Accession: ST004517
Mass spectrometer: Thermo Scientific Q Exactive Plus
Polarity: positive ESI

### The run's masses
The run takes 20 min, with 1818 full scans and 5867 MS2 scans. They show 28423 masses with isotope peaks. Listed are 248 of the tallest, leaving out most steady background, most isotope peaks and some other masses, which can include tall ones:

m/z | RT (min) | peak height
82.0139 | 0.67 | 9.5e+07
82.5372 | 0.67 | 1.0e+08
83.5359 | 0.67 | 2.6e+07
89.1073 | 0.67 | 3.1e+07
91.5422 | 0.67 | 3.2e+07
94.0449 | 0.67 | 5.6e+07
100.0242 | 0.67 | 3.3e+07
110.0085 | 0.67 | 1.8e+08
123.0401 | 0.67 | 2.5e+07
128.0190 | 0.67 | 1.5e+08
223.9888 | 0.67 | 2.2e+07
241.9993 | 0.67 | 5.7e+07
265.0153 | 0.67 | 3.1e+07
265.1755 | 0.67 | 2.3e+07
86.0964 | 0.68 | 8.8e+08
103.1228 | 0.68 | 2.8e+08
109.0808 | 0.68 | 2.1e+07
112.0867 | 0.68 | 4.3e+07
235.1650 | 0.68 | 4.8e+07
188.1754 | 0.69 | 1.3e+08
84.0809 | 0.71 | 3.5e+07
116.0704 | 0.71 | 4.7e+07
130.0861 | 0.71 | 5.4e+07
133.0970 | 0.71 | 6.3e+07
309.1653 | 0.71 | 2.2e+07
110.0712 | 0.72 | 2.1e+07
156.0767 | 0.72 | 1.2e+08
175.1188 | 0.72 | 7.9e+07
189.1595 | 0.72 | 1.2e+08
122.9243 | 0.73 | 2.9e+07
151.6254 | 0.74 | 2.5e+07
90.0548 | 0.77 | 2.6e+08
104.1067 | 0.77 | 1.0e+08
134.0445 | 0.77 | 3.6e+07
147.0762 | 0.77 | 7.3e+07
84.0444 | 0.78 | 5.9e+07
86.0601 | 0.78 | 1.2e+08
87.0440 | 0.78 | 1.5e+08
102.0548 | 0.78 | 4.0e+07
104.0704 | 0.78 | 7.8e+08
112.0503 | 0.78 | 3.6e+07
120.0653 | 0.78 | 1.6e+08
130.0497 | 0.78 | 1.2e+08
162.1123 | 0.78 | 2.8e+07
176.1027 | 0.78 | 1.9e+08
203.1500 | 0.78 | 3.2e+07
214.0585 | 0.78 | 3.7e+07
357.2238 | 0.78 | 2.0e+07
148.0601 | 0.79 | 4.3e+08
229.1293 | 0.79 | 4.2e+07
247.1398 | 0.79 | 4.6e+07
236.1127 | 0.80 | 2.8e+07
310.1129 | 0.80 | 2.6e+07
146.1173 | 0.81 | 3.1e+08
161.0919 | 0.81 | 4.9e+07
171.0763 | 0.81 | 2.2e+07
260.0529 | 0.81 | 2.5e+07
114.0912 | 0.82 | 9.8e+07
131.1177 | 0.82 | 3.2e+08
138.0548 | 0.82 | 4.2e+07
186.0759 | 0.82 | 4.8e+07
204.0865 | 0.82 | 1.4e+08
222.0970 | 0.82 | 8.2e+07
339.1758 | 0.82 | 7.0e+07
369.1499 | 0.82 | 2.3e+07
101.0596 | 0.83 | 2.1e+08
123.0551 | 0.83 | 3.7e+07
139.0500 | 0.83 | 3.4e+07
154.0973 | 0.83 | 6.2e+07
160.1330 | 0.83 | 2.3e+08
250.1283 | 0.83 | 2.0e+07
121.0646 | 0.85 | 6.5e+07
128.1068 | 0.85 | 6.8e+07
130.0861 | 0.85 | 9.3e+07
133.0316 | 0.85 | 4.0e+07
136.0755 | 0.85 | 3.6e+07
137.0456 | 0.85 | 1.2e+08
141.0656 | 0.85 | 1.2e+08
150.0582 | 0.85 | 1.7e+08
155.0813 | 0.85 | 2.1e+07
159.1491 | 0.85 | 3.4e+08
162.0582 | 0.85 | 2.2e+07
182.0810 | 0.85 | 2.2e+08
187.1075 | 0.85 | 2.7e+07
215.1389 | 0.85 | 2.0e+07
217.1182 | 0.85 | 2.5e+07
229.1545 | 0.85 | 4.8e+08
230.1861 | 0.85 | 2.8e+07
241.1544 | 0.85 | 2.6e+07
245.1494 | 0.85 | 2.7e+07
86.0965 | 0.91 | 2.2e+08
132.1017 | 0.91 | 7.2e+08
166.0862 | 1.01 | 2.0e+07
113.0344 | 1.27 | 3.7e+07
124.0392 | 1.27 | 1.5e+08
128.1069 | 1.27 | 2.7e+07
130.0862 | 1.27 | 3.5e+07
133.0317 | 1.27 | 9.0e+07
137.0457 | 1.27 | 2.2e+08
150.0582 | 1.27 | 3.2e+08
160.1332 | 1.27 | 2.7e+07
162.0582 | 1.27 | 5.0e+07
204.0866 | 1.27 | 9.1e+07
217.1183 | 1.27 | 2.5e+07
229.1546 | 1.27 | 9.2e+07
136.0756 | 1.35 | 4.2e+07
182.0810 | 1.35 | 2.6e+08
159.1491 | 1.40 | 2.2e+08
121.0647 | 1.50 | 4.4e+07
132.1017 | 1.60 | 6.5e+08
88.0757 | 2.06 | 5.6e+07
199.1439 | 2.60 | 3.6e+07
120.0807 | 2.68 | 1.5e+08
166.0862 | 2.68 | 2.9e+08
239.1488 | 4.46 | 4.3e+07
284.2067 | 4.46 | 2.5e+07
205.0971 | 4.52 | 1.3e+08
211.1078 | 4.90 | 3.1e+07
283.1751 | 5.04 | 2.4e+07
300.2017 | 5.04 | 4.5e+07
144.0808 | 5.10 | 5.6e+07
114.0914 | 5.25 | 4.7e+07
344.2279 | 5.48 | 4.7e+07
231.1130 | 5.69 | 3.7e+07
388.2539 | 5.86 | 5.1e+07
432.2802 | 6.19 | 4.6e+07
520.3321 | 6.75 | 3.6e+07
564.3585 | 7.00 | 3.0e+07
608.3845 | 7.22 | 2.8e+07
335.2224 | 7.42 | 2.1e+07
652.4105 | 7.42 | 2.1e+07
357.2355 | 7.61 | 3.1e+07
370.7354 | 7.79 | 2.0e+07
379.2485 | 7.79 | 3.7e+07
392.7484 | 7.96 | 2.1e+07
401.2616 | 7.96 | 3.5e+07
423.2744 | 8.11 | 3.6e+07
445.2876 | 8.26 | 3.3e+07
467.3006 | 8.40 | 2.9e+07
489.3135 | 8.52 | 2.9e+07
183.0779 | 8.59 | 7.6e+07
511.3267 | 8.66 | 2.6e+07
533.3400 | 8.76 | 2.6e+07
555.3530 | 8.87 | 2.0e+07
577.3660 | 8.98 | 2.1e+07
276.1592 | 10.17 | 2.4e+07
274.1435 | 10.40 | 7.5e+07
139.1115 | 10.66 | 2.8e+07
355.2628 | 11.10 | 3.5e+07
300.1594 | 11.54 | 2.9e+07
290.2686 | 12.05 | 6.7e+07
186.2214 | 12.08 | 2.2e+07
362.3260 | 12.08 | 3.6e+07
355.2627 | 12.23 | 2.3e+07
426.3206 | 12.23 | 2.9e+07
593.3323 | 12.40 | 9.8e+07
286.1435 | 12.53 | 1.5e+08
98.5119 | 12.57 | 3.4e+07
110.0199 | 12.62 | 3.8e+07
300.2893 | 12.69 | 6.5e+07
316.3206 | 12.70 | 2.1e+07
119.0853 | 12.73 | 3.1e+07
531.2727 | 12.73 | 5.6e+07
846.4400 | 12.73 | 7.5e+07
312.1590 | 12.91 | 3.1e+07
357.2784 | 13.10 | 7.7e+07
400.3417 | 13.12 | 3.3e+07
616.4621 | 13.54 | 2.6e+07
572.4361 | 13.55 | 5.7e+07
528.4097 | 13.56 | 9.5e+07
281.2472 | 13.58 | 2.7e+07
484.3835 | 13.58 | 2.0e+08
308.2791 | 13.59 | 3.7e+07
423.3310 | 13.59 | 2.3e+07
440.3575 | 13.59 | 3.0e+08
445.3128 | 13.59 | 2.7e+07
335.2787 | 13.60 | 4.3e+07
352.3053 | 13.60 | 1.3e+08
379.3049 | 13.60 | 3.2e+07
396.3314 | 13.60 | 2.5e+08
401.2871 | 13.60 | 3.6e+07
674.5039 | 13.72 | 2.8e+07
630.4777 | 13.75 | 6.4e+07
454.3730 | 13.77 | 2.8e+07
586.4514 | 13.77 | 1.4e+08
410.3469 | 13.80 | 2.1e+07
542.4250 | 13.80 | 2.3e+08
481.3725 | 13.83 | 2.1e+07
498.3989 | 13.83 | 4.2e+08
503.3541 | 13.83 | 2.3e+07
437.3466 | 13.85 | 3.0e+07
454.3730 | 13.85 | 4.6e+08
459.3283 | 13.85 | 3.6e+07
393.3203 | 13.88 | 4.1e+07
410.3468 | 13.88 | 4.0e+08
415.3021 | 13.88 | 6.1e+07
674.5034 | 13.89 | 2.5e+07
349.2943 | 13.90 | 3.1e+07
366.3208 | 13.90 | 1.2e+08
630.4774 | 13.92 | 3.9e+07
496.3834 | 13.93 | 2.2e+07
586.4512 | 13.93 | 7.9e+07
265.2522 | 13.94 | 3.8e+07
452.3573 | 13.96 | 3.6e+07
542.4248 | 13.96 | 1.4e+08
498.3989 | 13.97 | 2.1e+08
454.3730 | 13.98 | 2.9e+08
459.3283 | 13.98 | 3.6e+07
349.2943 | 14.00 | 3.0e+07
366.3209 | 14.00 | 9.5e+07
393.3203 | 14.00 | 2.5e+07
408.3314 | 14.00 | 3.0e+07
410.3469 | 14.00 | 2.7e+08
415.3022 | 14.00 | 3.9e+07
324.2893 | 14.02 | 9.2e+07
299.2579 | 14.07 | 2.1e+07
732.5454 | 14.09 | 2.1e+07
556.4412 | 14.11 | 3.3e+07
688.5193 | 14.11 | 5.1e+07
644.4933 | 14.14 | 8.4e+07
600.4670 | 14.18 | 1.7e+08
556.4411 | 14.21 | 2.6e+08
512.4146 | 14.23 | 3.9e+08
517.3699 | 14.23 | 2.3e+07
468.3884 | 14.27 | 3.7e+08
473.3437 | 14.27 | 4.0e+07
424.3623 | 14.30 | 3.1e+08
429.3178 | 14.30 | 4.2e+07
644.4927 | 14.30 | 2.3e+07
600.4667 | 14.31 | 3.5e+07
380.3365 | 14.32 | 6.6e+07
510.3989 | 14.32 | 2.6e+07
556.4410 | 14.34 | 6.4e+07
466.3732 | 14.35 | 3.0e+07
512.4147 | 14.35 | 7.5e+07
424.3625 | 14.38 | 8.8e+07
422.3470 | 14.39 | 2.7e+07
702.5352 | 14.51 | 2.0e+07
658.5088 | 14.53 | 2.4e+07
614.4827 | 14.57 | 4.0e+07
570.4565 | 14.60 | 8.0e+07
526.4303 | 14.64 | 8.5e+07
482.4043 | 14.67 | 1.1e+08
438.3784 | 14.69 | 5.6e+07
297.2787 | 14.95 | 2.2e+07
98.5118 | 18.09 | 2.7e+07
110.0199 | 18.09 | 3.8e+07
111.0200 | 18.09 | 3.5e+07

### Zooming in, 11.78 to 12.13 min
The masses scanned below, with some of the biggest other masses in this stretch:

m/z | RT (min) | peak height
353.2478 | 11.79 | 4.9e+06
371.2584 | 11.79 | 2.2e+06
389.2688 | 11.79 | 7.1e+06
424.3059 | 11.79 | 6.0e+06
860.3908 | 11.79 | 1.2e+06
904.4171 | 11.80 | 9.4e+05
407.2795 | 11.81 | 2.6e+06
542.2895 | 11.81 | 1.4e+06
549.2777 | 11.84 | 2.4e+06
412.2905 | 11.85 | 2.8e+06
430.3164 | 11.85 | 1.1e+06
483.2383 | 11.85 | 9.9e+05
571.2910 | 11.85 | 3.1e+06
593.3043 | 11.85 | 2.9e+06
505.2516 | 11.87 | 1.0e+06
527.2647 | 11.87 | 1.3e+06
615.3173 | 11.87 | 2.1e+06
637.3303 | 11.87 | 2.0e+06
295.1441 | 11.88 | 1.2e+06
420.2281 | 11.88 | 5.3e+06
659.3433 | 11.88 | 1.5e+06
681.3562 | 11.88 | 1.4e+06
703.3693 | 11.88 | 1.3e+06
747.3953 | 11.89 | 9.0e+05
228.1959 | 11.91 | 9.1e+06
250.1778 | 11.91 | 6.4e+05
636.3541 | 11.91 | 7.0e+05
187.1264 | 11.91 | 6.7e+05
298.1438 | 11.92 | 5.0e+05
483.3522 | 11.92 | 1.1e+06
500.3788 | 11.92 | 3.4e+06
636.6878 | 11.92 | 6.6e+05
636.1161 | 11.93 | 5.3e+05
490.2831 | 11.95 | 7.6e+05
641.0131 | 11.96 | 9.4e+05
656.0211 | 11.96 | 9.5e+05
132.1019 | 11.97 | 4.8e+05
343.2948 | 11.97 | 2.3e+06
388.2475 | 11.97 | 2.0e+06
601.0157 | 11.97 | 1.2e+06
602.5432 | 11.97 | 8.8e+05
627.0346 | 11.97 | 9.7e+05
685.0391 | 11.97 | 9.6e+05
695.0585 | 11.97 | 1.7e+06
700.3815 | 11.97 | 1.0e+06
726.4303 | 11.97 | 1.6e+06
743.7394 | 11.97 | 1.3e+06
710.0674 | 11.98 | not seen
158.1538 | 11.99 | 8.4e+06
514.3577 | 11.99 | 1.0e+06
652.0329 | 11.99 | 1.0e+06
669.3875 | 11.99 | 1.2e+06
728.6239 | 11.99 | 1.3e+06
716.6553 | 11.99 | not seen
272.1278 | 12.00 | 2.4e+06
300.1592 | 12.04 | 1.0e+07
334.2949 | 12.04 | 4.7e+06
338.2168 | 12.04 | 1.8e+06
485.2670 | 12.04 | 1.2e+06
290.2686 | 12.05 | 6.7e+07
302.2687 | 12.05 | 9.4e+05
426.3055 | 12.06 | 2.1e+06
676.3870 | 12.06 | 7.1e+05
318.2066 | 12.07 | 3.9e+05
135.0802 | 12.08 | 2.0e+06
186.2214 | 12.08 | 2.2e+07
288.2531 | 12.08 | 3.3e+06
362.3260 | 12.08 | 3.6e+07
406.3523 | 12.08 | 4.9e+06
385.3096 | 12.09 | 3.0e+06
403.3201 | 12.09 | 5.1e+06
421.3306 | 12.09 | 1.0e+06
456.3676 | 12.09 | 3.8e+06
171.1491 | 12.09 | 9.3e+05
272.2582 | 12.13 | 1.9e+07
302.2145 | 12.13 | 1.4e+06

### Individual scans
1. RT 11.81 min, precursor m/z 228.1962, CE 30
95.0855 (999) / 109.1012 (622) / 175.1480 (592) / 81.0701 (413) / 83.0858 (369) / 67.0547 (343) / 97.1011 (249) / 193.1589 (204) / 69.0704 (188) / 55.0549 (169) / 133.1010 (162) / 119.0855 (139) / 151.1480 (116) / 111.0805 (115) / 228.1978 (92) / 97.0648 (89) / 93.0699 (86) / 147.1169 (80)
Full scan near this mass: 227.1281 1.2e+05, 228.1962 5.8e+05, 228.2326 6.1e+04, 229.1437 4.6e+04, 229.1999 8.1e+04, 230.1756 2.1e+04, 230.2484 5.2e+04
The ion is C13H26NO2+. Confidence 1.00. Class: Fatty Acyls.
Peak formulas, by exact mass: 228.1978 = precursor; 193.1589 = C13H21O+ loss of H2O + NH3; 175.1480 = C13H19+ loss of 2 H2O + NH3; 151.1480 = C11H19+ loss of C2H7NO2; 147.1169 = C11H15+; 133.1010 = C10H13+; 119.0855 = C9H11+; 111.0805 = C7H11O+; 109.1012 = C8H13+; 97.1011 = C7H13+; 97.0648 = C6H9O+; 95.0855 = C7H11+; 93.0699 = C7H9+; 83.0858 = C6H11+; 81.0701 = C6H9+; 69.0704 = C5H9+; 67.0547 = C5H7+; 55.0549 = C4H7+

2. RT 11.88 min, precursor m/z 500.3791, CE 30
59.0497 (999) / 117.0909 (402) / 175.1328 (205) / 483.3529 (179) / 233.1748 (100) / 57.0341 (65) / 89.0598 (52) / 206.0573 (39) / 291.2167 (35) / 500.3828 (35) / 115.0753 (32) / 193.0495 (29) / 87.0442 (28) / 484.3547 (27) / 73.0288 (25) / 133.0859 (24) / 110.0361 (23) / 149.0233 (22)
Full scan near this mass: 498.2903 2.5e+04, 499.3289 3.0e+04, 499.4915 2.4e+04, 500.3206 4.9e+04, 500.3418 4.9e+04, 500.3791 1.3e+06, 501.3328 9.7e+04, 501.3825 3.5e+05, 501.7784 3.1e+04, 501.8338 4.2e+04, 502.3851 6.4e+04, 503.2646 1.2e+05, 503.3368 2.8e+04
Likely PPG (8), CC(O)COC(C)COC(C)COC(C)COC(C)COC(C)COC(C)COC(C)CO (C24H50O9, [M+NH4]+). Confidence 0.70. Class: Organooxygen compounds.
Peak formulas, by exact mass: 500.3828 = precursor; 483.3529 = C24H51O9+ loss of NH3; 233.1748 = C12H25O4+; 175.1328 = C9H19O3+; 117.0909 = C6H13O2+; 89.0598 = C4H9O2+ (*COC(C)CO); 59.0497 = C3H7O+; 57.0341 = C3H5O+
Ranked candidates for C24H50O9 [M+NH4]+: PPG (8), CC(O)COC(C)COC(C)COC(C)COC(C)COC(C)COC(C)COC(C)CO (0.70); CC(O)COC(C)COC(C)COC(C)COCC(C)OCC(C)OCC(C)OCC(C)O (0.06); none of these (0.24)

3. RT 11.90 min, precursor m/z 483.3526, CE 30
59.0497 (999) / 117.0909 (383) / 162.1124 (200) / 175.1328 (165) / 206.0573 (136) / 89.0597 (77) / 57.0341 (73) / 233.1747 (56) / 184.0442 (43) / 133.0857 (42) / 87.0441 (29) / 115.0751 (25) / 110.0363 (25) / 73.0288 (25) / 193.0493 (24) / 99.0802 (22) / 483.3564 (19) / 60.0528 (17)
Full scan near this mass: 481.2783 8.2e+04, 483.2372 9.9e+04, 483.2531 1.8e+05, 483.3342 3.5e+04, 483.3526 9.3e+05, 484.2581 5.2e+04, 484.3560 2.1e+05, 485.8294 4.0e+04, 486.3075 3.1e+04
Comes out with scan 2, and the two masses fit one molecule, C24H50O9, as [M+NH4]+ there and [M+H]+ here. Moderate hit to PPG (8), CC(O)COC(C)COC(C)COC(C)COC(C)COC(C)COC(C)COC(C)CO; C24H50O9 as [M+H]+. The formula is firmer than the structure. Belongs to Organic oxygen compounds / Organooxygen compounds.
Peak formulas, by exact mass: 483.3564 = precursor; 233.1747 = C12H25O4+; 175.1328 = C9H19O3+; 117.0909 = C6H13O2+; 115.0751 = C6H11O2+; 99.0802 = C6H11O+; 59.0497 = C3H7O+; 57.0341 = C3H5O+

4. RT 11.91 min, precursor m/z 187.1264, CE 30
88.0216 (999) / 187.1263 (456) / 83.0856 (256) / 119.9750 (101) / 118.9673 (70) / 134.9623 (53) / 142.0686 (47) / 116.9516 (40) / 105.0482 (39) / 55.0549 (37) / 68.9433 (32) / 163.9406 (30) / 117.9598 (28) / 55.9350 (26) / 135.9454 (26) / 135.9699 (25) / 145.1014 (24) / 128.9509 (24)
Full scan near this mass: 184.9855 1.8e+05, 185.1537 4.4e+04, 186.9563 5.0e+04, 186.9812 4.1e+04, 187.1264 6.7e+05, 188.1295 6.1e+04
Likely 3-cyclohexyl-1,1-dimethylthiourea, CN(C)C(=S)NC1CCCCC1 (C9H18N2S, [M+H]+). Confidence 0.72.
Peak formulas, by exact mass: 187.1263 = precursor; 142.0686 = C7H12NS+ loss of C2H7N; 88.0216 = C3H6NS+ loss of C6H13N; 83.0856 = C6H11+ (*C1CCCCC1)
Ranked candidates for C9H18N2S [M+H]+: 3-cyclohexyl-1,1-dimethylthiourea, CN(C)C(=S)NC1CCCCC1 (0.72); none of these (0.28)

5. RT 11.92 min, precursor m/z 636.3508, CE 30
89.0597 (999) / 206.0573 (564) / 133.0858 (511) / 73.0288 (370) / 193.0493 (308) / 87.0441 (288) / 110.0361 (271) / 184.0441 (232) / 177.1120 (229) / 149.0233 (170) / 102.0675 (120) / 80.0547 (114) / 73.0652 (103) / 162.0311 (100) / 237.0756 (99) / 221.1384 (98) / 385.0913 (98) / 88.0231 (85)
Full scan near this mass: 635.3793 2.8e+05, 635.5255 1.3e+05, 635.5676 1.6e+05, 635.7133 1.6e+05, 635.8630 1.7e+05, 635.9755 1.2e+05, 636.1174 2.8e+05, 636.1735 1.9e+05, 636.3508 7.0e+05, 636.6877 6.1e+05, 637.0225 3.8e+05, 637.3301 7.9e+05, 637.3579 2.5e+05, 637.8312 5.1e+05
By mass alone: 133.0858 C6H13O3+, 89.0597 C4H9O2+, 87.0441 C4H7O2+, 73.0652 C4H9O+, 73.0288 C3H5O2+. Ranked ion formulas (unconfirmed): C35H51NNaO8+, score 0.09. The spectrum may be mixed.

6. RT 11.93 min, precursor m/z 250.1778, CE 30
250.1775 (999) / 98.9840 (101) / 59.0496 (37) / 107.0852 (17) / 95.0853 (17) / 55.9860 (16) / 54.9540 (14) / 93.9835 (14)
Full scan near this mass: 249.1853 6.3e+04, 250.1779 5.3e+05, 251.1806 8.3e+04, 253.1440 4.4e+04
The ion is C13H25NNaO2+. This ion alone may not settle the call.

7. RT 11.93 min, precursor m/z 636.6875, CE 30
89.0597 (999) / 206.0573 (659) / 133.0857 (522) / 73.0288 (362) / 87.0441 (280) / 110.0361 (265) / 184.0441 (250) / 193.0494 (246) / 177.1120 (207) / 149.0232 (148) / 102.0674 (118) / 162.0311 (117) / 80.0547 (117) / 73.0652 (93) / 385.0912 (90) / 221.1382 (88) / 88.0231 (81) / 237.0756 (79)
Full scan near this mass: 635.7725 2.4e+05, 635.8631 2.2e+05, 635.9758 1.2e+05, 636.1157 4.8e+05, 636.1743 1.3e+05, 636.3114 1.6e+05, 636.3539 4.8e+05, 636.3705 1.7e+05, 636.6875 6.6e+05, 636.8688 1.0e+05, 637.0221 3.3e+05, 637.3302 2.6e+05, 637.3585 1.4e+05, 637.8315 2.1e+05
By mass alone: 133.0857 C6H13O3+, 89.0597 C4H9O2+, 87.0441 C4H7O2+, 73.0652 C4H9O+, 73.0288 C3H5O2+. The spectrum may be mixed.

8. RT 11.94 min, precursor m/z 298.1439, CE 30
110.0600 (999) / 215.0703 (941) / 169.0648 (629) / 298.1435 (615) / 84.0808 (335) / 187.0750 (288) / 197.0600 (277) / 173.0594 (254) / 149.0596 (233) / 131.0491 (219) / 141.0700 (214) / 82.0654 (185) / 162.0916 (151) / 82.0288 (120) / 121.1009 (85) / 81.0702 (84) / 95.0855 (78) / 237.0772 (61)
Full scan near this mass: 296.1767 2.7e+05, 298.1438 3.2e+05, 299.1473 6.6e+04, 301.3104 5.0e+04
The ion is C18H20NO3+. May be an in-source fragment. Confidence 0.99.
Peak formulas, by exact mass: 298.1435 = precursor; 215.0703 = C13H11O3+ loss of C5H9N; 197.0600 = C13H9O2+; 187.0750 = C12H11O2+; 173.0594 = C11H9O2+; 169.0648 = C12H9O+; 162.0916 = C10H12NO+; 149.0596 = C9H9O2+; 141.0700 = C11H9+; 131.0491 = C9H7O+; 121.1009 = C9H13+; 110.0600 = C6H8NO+; 95.0855 = C7H11+; 84.0808 = C5H10N+; 82.0654 = C5H8N+; 82.0288 = C4H4NO+; 81.0702 = C6H9+

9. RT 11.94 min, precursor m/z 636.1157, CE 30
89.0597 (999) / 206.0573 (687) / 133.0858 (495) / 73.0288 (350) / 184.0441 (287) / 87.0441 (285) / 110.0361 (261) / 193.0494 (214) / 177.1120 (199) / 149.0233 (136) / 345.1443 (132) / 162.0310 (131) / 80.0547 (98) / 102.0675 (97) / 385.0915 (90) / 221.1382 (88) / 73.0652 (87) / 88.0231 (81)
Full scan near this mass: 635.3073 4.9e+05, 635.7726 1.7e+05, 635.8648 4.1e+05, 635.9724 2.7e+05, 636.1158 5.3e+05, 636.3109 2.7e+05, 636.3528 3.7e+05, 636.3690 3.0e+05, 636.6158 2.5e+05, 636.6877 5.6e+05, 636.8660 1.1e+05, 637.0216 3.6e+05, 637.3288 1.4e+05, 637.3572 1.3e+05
By mass alone: 133.0858 C6H13O3+, 89.0597 C4H9O2+, 87.0441 C4H7O2+, 73.0652 C4H9O+, 73.0288 C3H5O2+. The spectrum may be mixed.

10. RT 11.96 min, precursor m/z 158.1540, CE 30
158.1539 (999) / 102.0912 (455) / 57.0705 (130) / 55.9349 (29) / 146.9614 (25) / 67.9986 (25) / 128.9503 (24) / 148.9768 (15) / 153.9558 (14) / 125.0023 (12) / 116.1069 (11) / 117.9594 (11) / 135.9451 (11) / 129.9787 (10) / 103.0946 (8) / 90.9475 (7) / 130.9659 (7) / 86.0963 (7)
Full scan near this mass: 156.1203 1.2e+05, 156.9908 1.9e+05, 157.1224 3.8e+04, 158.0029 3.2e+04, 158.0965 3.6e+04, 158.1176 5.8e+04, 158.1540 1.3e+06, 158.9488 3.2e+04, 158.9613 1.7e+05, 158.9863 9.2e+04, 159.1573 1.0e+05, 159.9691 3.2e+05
Best ion formula, uncertain: C9H20NO+. The call may need more than this one scan. Confidence 0.74.
Peak formulas, by exact mass: 158.1539 = precursor; 102.0912 = C5H12NO+ loss of C4H8; 57.0705 = C4H9+
Ranked candidates for C9H19NO [M+H]+: 3-methyl-N-(2-methylpropyl)butanamide, CC(C)CNC(=O)CC(C)C (0.04); N-(2-methylpropyl)pentanamide, CCCCC(=O)NCC(C)C (0.04); N,N-dibutylformamide, CCCCN(C=O)CCCC (0.03); none of these (0.89)

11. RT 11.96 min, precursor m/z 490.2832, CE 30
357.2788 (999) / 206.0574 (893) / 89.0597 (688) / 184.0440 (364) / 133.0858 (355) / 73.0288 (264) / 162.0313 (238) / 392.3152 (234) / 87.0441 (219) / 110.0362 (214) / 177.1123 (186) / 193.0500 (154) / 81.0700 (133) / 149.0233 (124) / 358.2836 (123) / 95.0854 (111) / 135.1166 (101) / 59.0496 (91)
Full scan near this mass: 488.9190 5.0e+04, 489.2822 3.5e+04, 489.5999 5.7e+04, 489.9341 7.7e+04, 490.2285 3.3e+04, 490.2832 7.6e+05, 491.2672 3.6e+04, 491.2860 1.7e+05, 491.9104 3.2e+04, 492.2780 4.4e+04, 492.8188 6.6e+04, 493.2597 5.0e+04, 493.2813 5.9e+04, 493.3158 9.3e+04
Best ion formula, uncertain: C24H44NO7S+. Confidence 0.70.
Peak formulas, by exact mass: 392.3152 = C24H42NO3+ loss of H2O4S; 206.0574 = C11H10O4+•; 193.0500 = C10H9O4+; 162.0313 = C9H6O3+•; 149.0233 = C8H5O3+; 135.1166 = C10H15+; 110.0362 = C6H6O2+•; 95.0854 = C7H11+; 87.0441 = C4H7O2+; 81.0700 = C6H9+; 73.0288 = C3H5O2+; 59.0496 = C3H7O+

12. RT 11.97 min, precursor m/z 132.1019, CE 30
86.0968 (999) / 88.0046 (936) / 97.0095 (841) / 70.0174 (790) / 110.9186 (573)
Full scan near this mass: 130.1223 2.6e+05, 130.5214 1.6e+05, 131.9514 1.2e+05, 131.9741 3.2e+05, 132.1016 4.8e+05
Likely formula C6H13NO2 ([M+H]+, ion C6H14NO2+). Much of the strong signal is not assigned to this ion.

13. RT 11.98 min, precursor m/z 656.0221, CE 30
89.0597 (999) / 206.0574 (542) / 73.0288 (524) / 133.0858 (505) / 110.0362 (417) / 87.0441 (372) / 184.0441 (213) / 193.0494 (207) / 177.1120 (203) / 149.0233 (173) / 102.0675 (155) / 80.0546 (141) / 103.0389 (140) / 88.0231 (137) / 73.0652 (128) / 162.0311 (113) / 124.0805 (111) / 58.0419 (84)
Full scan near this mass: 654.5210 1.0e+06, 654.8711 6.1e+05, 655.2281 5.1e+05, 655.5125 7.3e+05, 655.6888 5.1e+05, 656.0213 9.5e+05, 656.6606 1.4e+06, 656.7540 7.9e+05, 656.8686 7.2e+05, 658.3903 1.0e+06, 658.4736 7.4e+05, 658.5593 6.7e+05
By mass alone: 133.0858 C6H13O3+, 103.0389 C4H7O3+, 89.0597 C4H9O2+, 87.0441 C4H7O2+, 73.0652 C4H9O+, 73.0288 C3H5O2+. The spectrum may be mixed.

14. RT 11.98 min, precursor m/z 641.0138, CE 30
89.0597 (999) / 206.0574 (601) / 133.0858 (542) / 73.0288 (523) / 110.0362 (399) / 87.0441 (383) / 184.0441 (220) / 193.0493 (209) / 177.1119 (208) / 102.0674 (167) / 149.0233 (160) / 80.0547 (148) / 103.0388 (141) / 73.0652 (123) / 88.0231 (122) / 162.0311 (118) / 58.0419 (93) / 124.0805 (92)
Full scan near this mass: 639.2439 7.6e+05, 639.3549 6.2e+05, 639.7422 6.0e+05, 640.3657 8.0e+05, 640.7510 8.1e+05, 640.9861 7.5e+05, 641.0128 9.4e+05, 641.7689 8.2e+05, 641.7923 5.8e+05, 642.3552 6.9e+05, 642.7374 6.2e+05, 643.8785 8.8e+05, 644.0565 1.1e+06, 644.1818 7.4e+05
By mass alone: 133.0858 C6H13O3+, 103.0388 C4H7O3+, 89.0597 C4H9O2+, 87.0441 C4H7O2+, 73.0652 C4H9O+, 73.0288 C3H5O2+. Ranked ion formulas (unconfirmed): C17H23O22P2+, score 0.09. The spectrum may be mixed.

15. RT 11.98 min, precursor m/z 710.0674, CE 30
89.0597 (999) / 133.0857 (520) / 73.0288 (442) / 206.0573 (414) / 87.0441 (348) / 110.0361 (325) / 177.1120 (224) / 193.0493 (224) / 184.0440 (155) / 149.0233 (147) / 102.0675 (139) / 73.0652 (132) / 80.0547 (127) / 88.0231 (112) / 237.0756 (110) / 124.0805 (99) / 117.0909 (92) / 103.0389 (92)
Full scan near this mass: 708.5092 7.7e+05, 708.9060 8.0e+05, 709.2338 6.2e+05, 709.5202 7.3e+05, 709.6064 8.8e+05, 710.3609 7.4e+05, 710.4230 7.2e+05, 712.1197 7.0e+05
By mass alone: 133.0857 C6H13O3+, 117.0909 C6H13O2+, 103.0389 C4H7O3+, 89.0597 C4H9O2+, 87.0441 C4H7O2+, 73.0652 C4H9O+, 73.0288 C3H5O2+.

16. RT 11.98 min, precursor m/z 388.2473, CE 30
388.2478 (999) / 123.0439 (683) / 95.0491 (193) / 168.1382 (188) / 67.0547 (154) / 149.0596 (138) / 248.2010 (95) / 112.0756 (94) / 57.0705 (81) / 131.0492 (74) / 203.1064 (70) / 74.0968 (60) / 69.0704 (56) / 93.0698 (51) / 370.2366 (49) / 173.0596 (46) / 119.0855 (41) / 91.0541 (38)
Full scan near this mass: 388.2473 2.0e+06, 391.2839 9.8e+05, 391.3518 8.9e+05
Likely formula C23H33NO4 ([M+H]+, ion C23H34NO4+). Confidence 0.78.
Peak formulas, by exact mass: 388.2478 = precursor; 370.2366 = C23H32NO3+ loss of H2O; 248.2010 = C16H26NO+; 203.1064 = C13H15O2+; 173.0596 = C11H9O2+; 168.1382 = C10H18NO+; 149.0596 = C9H9O2+; 131.0492 = C9H7O+; 123.0439 = C7H7O2+; 119.0855 = C9H11+; 112.0756 = C6H10NO+; 95.0491 = C6H7O+; 93.0698 = C7H9+; 91.0541 = C7H7+; 74.0968 = C4H12N+; 69.0704 = C5H9+; 67.0547 = C5H7+; 57.0705 = C4H9+

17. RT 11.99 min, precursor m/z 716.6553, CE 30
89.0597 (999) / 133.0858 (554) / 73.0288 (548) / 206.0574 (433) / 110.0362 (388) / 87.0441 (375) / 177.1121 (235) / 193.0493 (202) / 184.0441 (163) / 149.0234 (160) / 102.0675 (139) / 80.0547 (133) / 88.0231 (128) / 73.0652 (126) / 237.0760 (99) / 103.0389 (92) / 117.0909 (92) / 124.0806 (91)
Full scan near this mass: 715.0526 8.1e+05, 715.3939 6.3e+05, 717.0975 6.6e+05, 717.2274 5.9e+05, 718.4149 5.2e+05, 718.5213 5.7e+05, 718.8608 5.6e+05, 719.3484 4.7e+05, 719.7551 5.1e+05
Best ion formula, uncertain: C46H86NO4+. The call may need more than this one scan. Confidence 0.55.
Peak formulas, by exact mass: 193.0493 = C10H9O4+; 149.0234 = C8H5O3+; 117.0909 = C6H13O2+; 110.0362 = C6H6O2+•; 103.0389 = C4H7O3+; 87.0441 = C4H7O2+; 73.0652 = C4H9O+; 73.0288 = C3H5O2+
Ranked candidates for C46H82O4 [M+NH4]+: CCCCCCCCCCCCCCCC(=O)OC(CO)COC1CCC2(C)C(=CCC3C2CCC2(C)C(C(C)CCCC(C)C)CCC32)C1 (0.16); none of these (0.84)

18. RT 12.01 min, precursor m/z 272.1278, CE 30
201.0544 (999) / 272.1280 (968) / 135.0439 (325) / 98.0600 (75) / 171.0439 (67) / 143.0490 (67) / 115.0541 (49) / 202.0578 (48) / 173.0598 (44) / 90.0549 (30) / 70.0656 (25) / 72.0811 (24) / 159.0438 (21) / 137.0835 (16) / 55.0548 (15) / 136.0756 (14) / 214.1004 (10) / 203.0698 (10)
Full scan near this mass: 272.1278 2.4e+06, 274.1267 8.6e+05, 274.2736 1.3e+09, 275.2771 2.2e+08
Piperyline, C16H17NO3, [M+H]+, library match (level 2). SMILES O=C(C=CC=Cc1ccc2c(c1)OCO2)N1CCCC1. Belongs to Organoheterocyclic compounds / Benzodioxoles.
Peak formulas, by exact mass: 272.1280 = precursor; 201.0544 = C12H9O3+ (*C(=O)C=CC=Cc1ccc2c(c1)OCO2); 173.0598 = C11H9O2+ (*C=CC=Cc1ccc2c(c1)OCO2); 171.0439 = C11H7O2+; 159.0438 = C10H7O2+; 143.0490 = C10H7O+; 136.0756 = C8H10NO+; 135.0439 = C8H7O2+; 115.0541 = C9H7+; 98.0600 = C5H8NO+ (*C(=O)N1CCCC1)

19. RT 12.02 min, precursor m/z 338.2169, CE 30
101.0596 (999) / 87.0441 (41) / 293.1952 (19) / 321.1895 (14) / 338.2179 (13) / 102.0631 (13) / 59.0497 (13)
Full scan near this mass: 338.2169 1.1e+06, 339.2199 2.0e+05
Best ion formula, uncertain: C15H32NO7+. Confidence 0.63.
Peak formulas, by exact mass: 338.2179 = precursor; 101.0596 = C5H9O2+; 87.0441 = C4H7O2+
Ranked candidates for C15H28O7 [M+NH4]+: 2-[2-[2-(2-acetyloxypropoxy)propoxy]propoxy]ethyl acetate, CC(=O)OCCOCC(C)OCC(C)OCC(C)OC(C)=O (0.15); none of these (0.85)

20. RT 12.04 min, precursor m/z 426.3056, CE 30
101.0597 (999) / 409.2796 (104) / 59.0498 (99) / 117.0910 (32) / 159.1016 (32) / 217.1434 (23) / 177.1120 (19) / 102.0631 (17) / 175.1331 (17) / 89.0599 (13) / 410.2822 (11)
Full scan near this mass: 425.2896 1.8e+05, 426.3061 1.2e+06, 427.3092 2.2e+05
Likely formula C20H40O8 ([M+NH4]+, ion C20H44NO8+). Confidence 0.92. Class: Carboxylic acids and derivatives.
Peak formulas, by exact mass: 409.2796 = C20H41O8+ loss of NH3; 101.0597 = C5H9O2+; 59.0498 = C3H7O+
Ranked candidates for C20H40O8 [M+NH4]+: CC(=O)OCC(C)OCC(C)OCC(C)OCC(C)OCC(C)OCC(C)O (in silico) (0.11); CC(=O)OC(C)COC(C)COC(C)COC(C)COC(C)COC(C)CO (in silico) (0.03); none of these (0.86)

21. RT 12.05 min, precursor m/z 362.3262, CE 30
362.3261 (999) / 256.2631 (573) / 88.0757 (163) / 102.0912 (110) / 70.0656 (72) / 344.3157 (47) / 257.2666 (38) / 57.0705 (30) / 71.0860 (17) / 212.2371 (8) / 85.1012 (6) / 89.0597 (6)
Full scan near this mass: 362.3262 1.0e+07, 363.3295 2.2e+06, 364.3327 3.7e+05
Likely formula C20H43NO4 ([M+H]+, ion C20H44NO4+). Confidence 0.98.
Peak formulas, by exact mass: 362.3261 = precursor; 344.3157 = C20H42NO3+ loss of H2O; 256.2631 = C16H34NO+; 102.0912 = C5H12NO+; 88.0757 = C4H10NO+; 70.0656 = C4H8N+; 57.0705 = C4H9+
Ranked candidates for C20H43NO4 [M+H]+: CCCCCCCCCCCCN(CCO)CCOCCOCCO (in silico) (0.15); CCCCCCCCCCCCN(CCOCCO)CCOCCO (0.06); none of these (0.79)

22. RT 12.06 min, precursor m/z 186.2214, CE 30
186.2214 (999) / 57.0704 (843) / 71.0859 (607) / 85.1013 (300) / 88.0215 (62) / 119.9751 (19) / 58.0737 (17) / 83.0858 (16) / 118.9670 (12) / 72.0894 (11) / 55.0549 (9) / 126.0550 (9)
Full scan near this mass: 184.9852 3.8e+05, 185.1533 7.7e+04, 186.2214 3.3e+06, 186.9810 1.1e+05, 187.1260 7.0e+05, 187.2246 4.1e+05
The ion is C12H28N+. Confidence 1.00. Class: Organonitrogen compounds.
Peak formulas, by exact mass: 186.2214 = precursor; 85.1013 = C6H13+; 71.0859 = C5H11+; 57.0704 = C4H9+

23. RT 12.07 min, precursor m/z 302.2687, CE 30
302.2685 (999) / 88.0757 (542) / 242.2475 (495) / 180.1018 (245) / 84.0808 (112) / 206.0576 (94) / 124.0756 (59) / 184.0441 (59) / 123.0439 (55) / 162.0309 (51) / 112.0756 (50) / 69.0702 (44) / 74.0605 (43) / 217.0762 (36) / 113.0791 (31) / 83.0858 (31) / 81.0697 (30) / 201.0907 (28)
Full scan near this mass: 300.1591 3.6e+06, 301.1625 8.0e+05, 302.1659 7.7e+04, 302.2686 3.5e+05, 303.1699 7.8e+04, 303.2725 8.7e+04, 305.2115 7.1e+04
Likely formula C17H35NO3 ([M+H]+, ion C17H36NO3+). Confidence 0.83.
Peak formulas, by exact mass: 302.2685 = precursor; 242.2475 = C15H32NO+ loss of C2H4O2; 124.0756 = C7H10NO+; 112.0756 = C6H10NO+; 88.0757 = C4H10NO+; 84.0808 = C5H10N+; 83.0858 = C6H11+; 81.0697 = C6H9+; 74.0605 = C3H8NO+; 69.0702 = C5H9+
Ranked candidates for C17H35NO3 [M+H]+: 3-[dodecyl(2-hydroxyethyl)amino]propanoic acid, CCCCCCCCCCCCN(CCO)CCC(=O)O (0.42); none of these (0.58)

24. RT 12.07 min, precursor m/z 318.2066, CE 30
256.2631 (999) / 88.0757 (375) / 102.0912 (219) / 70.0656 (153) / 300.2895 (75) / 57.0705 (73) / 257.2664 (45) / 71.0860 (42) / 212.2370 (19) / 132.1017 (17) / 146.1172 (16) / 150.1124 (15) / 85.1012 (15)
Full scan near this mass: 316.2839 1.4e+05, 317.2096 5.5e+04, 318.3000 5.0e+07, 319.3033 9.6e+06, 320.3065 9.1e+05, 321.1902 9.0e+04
Best ion formula, uncertain: C19H28NO3+. This ion alone may not settle the call. The spectrum may be mixed.

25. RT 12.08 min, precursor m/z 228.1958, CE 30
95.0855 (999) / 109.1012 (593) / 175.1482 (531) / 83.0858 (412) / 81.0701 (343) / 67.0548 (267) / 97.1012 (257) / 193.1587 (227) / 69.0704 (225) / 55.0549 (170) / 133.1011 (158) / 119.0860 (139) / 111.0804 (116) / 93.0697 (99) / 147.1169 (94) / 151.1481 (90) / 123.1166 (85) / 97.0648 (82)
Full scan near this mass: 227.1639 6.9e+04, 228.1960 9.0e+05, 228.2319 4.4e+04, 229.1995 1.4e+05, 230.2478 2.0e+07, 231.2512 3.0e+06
The ion is C13H26NO2+. Confidence 1.00. Class: Fatty Acyls.
Peak formulas, by exact mass: 193.1587 = C13H21O+ loss of H2O + NH3; 175.1482 = C13H19+ loss of 2 H2O + NH3; 151.1481 = C11H19+ loss of C2H7NO2; 147.1169 = C11H15+; 133.1011 = C10H13+; 123.1166 = C9H15+; 119.0860 = C9H11+; 111.0804 = C7H11O+; 109.1012 = C8H13+; 97.1012 = C7H13+; 97.0648 = C6H9O+; 95.0855 = C7H11+; 93.0697 = C7H9+; 83.0858 = C6H11+; 81.0701 = C6H9+; 69.0704 = C5H9+; 67.0548 = C5H7+; 55.0549 = C4H7+

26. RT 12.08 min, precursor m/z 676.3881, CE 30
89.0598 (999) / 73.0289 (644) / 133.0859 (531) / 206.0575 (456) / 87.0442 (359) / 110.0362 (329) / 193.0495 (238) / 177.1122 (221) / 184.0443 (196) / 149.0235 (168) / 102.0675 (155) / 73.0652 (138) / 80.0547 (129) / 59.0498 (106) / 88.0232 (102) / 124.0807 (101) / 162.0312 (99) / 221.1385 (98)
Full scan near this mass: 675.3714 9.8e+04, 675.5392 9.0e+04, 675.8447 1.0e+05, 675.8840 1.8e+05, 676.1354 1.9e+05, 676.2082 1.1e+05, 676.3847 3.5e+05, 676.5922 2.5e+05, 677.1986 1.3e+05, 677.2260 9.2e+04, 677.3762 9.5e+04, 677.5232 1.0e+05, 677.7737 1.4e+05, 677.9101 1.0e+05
By mass alone: 133.0859 C6H13O3+, 89.0598 C4H9O2+, 87.0442 C4H7O2+, 73.0652 C4H9O+, 73.0289 C3H5O2+, 59.0498 C3H7O+. Ranked ion formulas (unconfirmed): C33H58NO13+, score 0.14. The spectrum may be mixed.

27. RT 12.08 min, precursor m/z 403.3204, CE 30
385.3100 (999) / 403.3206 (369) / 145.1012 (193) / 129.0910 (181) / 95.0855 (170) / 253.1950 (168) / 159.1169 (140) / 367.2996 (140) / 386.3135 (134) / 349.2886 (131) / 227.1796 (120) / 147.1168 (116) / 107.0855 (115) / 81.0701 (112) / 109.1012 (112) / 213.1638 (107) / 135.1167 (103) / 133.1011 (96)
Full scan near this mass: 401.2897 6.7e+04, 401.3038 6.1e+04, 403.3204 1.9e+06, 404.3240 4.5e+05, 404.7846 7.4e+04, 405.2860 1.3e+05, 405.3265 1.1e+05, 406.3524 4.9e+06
The ion is C26H43O3+. Confidence 1.00. Class: Steroids and steroid derivatives.
Peak formulas, by exact mass: 403.3206 = precursor; 385.3100 = C26H41O2+ loss of H2O; 367.2996 = C26H39O+ loss of 2 H2O; 349.2886 = C26H37+ loss of 3 H2O; 227.1796 = C17H23+; 213.1638 = C16H21+; 159.1169 = C12H15+; 147.1168 = C11H15+; 145.1012 = C11H13+; 135.1167 = C10H15+; 133.1011 = C10H13+; 129.0910 = C7H13O2+; 109.1012 = C8H13+; 107.0855 = C8H11+; 95.0855 = C7H11+; 81.0701 = C6H9+

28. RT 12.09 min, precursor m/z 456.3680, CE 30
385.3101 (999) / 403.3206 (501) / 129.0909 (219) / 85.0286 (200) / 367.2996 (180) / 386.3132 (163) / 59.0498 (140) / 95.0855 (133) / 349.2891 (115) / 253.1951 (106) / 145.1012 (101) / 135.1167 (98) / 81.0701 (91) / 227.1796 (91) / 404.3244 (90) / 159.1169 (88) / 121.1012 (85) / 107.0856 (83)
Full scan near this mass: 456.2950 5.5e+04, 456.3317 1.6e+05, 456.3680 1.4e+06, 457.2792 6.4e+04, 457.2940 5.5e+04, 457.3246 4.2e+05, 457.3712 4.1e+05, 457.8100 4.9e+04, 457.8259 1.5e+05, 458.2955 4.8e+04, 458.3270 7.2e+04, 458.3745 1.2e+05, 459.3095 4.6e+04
The ion is C26H50NO5+. Confidence 0.99. Class: Steroids and steroid derivatives.
Peak formulas, by exact mass: 403.3206 = C26H43O3+ loss of 2 H2O + NH3; 385.3101 = C26H41O2+; 367.2996 = C26H39O+; 227.1796 = C17H23+; 159.1169 = C12H15+; 145.1012 = C11H13+; 135.1167 = C10H15+; 129.0909 = C7H13O2+; 121.1012 = C9H13+; 107.0856 = C8H11+; 95.0855 = C7H11+; 85.0286 = C4H5O2+; 81.0701 = C6H9+; 59.0498 = C3H7O+

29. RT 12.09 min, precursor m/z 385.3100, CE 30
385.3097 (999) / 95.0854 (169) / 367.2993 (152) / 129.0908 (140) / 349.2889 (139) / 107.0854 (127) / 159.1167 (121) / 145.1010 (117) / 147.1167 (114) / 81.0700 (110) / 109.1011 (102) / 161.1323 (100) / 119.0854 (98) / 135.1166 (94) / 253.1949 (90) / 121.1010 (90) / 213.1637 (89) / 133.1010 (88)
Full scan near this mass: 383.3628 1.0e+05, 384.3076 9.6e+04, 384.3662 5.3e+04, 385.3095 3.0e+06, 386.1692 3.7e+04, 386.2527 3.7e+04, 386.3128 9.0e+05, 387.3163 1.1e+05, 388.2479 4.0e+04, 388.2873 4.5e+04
Comes out with scan 27, whose fragments include this mass, so it may be a piece broken off in the ion source. Without that clue: The ion is C26H41O2+. Confidence 0.99. Class: Steroids and steroid derivatives.
Peak formulas, by exact mass: 385.3097 = precursor; 367.2993 = C26H39O+ loss of H2O; 349.2889 = C26H37+ loss of 2 H2O; 253.1949 = C19H25+; 213.1637 = C16H21+; 161.1323 = C12H17+; 159.1167 = C12H15+; 147.1167 = C11H15+; 145.1010 = C11H13+; 135.1166 = C10H15+; 133.1010 = C10H13+; 129.0908 = C7H13O2+; 121.1010 = C9H13+; 119.0854 = C9H11+; 109.1011 = C8H13+; 107.0854 = C8H11+; 95.0854 = C7H11+; 81.0700 = C6H9+

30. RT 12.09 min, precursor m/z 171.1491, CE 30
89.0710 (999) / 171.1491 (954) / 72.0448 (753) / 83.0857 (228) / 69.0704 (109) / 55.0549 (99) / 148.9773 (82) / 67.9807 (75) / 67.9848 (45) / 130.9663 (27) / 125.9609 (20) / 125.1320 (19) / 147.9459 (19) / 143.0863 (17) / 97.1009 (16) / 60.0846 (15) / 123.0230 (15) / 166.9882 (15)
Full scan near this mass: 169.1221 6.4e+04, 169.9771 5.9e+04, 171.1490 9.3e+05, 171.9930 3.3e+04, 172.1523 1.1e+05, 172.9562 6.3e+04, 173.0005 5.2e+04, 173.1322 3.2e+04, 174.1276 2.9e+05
Likely formula C9H18N2O ([M+H]+, ion C9H19N2O+). Confidence 0.89.
Peak formulas, by exact mass: 171.1491 = precursor; 89.0710 = C3H9N2O+ loss of C6H10; 83.0857 = C6H11+ loss of C3H8N2O; 72.0448 = C3H6NO+ loss of C6H13N; 69.0704 = C5H9+; 55.0549 = C4H7+
Ranked candidates for C9H18N2O [M+H]+: 3-Cyclohexyl-1,1-dimethylurea, CN(C)C(=O)NC1CCCCC1 (0.28); none of these (0.72)

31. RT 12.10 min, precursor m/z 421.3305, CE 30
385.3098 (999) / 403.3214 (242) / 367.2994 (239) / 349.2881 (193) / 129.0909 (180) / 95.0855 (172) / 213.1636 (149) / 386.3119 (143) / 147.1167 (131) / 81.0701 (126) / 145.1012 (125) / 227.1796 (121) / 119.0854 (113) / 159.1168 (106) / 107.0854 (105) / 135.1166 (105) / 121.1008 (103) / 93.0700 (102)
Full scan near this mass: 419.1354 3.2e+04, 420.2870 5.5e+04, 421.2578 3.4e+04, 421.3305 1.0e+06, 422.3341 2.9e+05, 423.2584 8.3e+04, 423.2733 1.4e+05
Elutes with scan 28, and the two masses fit one molecule, C26H46O5, as [M+NH4]+ there and [M+H-H2O]+ here. The ion is then C26H45O4+.
Peak formulas, by exact mass: 403.3214 = C26H43O3+ loss of H2O; 385.3098 = C26H41O2+ loss of 2 H2O; 367.2994 = C26H39O+ loss of 3 H2O; 349.2881 = C26H37+; 227.1796 = C17H23+; 213.1636 = C16H21+; 159.1168 = C12H15+; 147.1167 = C11H15+; 145.1012 = C11H13+; 135.1166 = C10H15+; 129.0909 = C7H13O2+; 121.1008 = C9H13+; 119.0854 = C9H11+; 107.0854 = C8H11+; 95.0855 = C7H11+; 93.0700 = C7H9+; 81.0701 = C6H9+

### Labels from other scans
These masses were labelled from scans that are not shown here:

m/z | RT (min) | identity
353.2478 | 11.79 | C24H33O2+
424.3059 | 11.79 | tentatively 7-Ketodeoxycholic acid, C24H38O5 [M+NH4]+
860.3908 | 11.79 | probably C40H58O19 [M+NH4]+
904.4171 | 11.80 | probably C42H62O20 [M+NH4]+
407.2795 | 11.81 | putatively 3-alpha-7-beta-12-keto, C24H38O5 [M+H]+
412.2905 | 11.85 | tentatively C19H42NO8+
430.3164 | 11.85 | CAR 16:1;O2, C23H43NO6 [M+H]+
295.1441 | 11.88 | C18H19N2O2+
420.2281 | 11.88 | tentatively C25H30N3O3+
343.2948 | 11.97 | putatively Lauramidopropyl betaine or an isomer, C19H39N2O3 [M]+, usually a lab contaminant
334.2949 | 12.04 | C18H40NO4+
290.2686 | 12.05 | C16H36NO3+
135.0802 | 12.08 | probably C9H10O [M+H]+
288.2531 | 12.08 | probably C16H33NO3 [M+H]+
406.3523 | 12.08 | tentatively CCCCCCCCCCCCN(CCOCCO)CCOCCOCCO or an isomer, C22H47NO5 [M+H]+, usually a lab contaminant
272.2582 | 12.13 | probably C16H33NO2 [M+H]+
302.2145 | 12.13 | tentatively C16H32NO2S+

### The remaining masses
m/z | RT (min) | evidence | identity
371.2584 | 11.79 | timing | probably [M+H-2H2O]+ of the molecule that gives 424.3059 (tentatively 7-Ketodeoxycholic acid)
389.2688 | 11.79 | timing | probably [M+H-H2O]+ of the molecule that gives 424.3059 (tentatively 7-Ketodeoxycholic acid)
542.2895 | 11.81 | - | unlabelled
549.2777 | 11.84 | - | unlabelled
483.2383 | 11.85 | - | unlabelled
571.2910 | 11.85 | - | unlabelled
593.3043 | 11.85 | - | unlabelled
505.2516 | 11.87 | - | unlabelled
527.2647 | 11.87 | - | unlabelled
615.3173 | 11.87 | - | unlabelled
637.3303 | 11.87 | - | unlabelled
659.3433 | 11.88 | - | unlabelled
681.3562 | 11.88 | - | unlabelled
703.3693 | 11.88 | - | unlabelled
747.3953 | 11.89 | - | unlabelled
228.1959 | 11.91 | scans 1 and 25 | C13H26NO2+
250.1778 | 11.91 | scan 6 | probably C13H25NNaO2+
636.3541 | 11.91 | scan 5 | unlabelled
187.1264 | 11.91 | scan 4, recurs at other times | likely 3-cyclohexyl-1,1-dimethylthiourea, C9H18N2S [M+H]+ (perhaps background, or a peak's tail)
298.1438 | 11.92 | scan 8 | C18H20NO3+
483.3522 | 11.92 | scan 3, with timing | probably [M+H]+ of the molecule that gives 500.3788 (likely PPG (8)), usually a lab contaminant
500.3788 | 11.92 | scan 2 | likely PPG (8), C24H50O9 [M+NH4]+, usually a lab contaminant
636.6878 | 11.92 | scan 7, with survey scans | probably an isotope peak of 636.3541
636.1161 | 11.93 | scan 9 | unlabelled
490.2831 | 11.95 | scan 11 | tentatively C24H44NO7S+
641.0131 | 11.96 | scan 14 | unlabelled
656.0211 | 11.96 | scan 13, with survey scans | probably an isotope peak of 655.6872
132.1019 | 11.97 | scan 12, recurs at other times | probably C6H13NO2 [M+H]+ (the spectrum may be mixed) (perhaps background, or a peak's tail)
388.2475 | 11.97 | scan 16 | probably C23H33NO4 [M+H]+
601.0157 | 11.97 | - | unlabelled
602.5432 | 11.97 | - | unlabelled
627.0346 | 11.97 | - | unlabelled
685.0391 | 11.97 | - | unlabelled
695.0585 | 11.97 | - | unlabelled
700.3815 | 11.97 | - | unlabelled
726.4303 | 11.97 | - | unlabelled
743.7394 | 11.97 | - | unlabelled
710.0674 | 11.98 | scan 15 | unlabelled
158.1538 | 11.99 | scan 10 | tentatively C9H20NO+
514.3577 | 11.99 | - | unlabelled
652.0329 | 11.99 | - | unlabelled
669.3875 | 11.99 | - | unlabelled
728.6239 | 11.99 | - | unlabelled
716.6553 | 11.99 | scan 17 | tentatively C46H86NO4+ (not in the survey scan, so doubtful)
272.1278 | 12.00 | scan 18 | putatively Piperyline, C16H17NO3 [M+H]+
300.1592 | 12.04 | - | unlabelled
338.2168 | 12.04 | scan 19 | tentatively C15H32NO7+
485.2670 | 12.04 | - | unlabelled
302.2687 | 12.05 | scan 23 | probably C17H35NO3 [M+H]+
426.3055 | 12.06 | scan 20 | probably C20H40O8 [M+NH4]+
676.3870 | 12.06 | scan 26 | unlabelled
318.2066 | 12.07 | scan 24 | tentatively C19H28NO3+ (the spectrum may be mixed)
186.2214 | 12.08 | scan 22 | C12H28N+
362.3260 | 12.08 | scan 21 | probably C20H43NO4 [M+H]+
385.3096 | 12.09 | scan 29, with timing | C26H41O2+, probably an in-source fragment of the molecule that gives 456.3676 (C26H46O5)
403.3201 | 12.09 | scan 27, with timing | probably [M+H-2H2O]+ of the molecule that gives 456.3676 (C26H46O5)
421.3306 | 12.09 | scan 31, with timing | probably [M+H-H2O]+ of the molecule that gives 456.3676 (C26H46O5)
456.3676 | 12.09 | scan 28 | C26H50NO5+, which with 421.3306, 403.3201 and 385.3096 fits [M+NH4]+ of C26H46O5
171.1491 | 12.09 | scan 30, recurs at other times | probably C9H18N2O [M+H]+ (perhaps background, or a peak's tail)

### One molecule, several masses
- At 11.79 min, 3 masses probably come from one molecule, tentatively 7-Ketodeoxycholic acid (C24H38O5): 424.3059 [M+NH4]+, 389.2688 [M+H-H2O]+ and 371.2584 [M+H-2H2O]+.
- At 11.92 min, 2 masses probably come from one molecule, likely PPG (8) (C24H50O9), usually a lab contaminant: 500.3788 [M+NH4]+ and 483.3522 [M+H]+.
- At 12.09 min, 4 masses probably come from one molecule, C26H46O5: 456.3676 [M+NH4]+, 421.3306 [M+H-H2O]+, 403.3201 [M+H-2H2O]+ and 385.3096 fragment.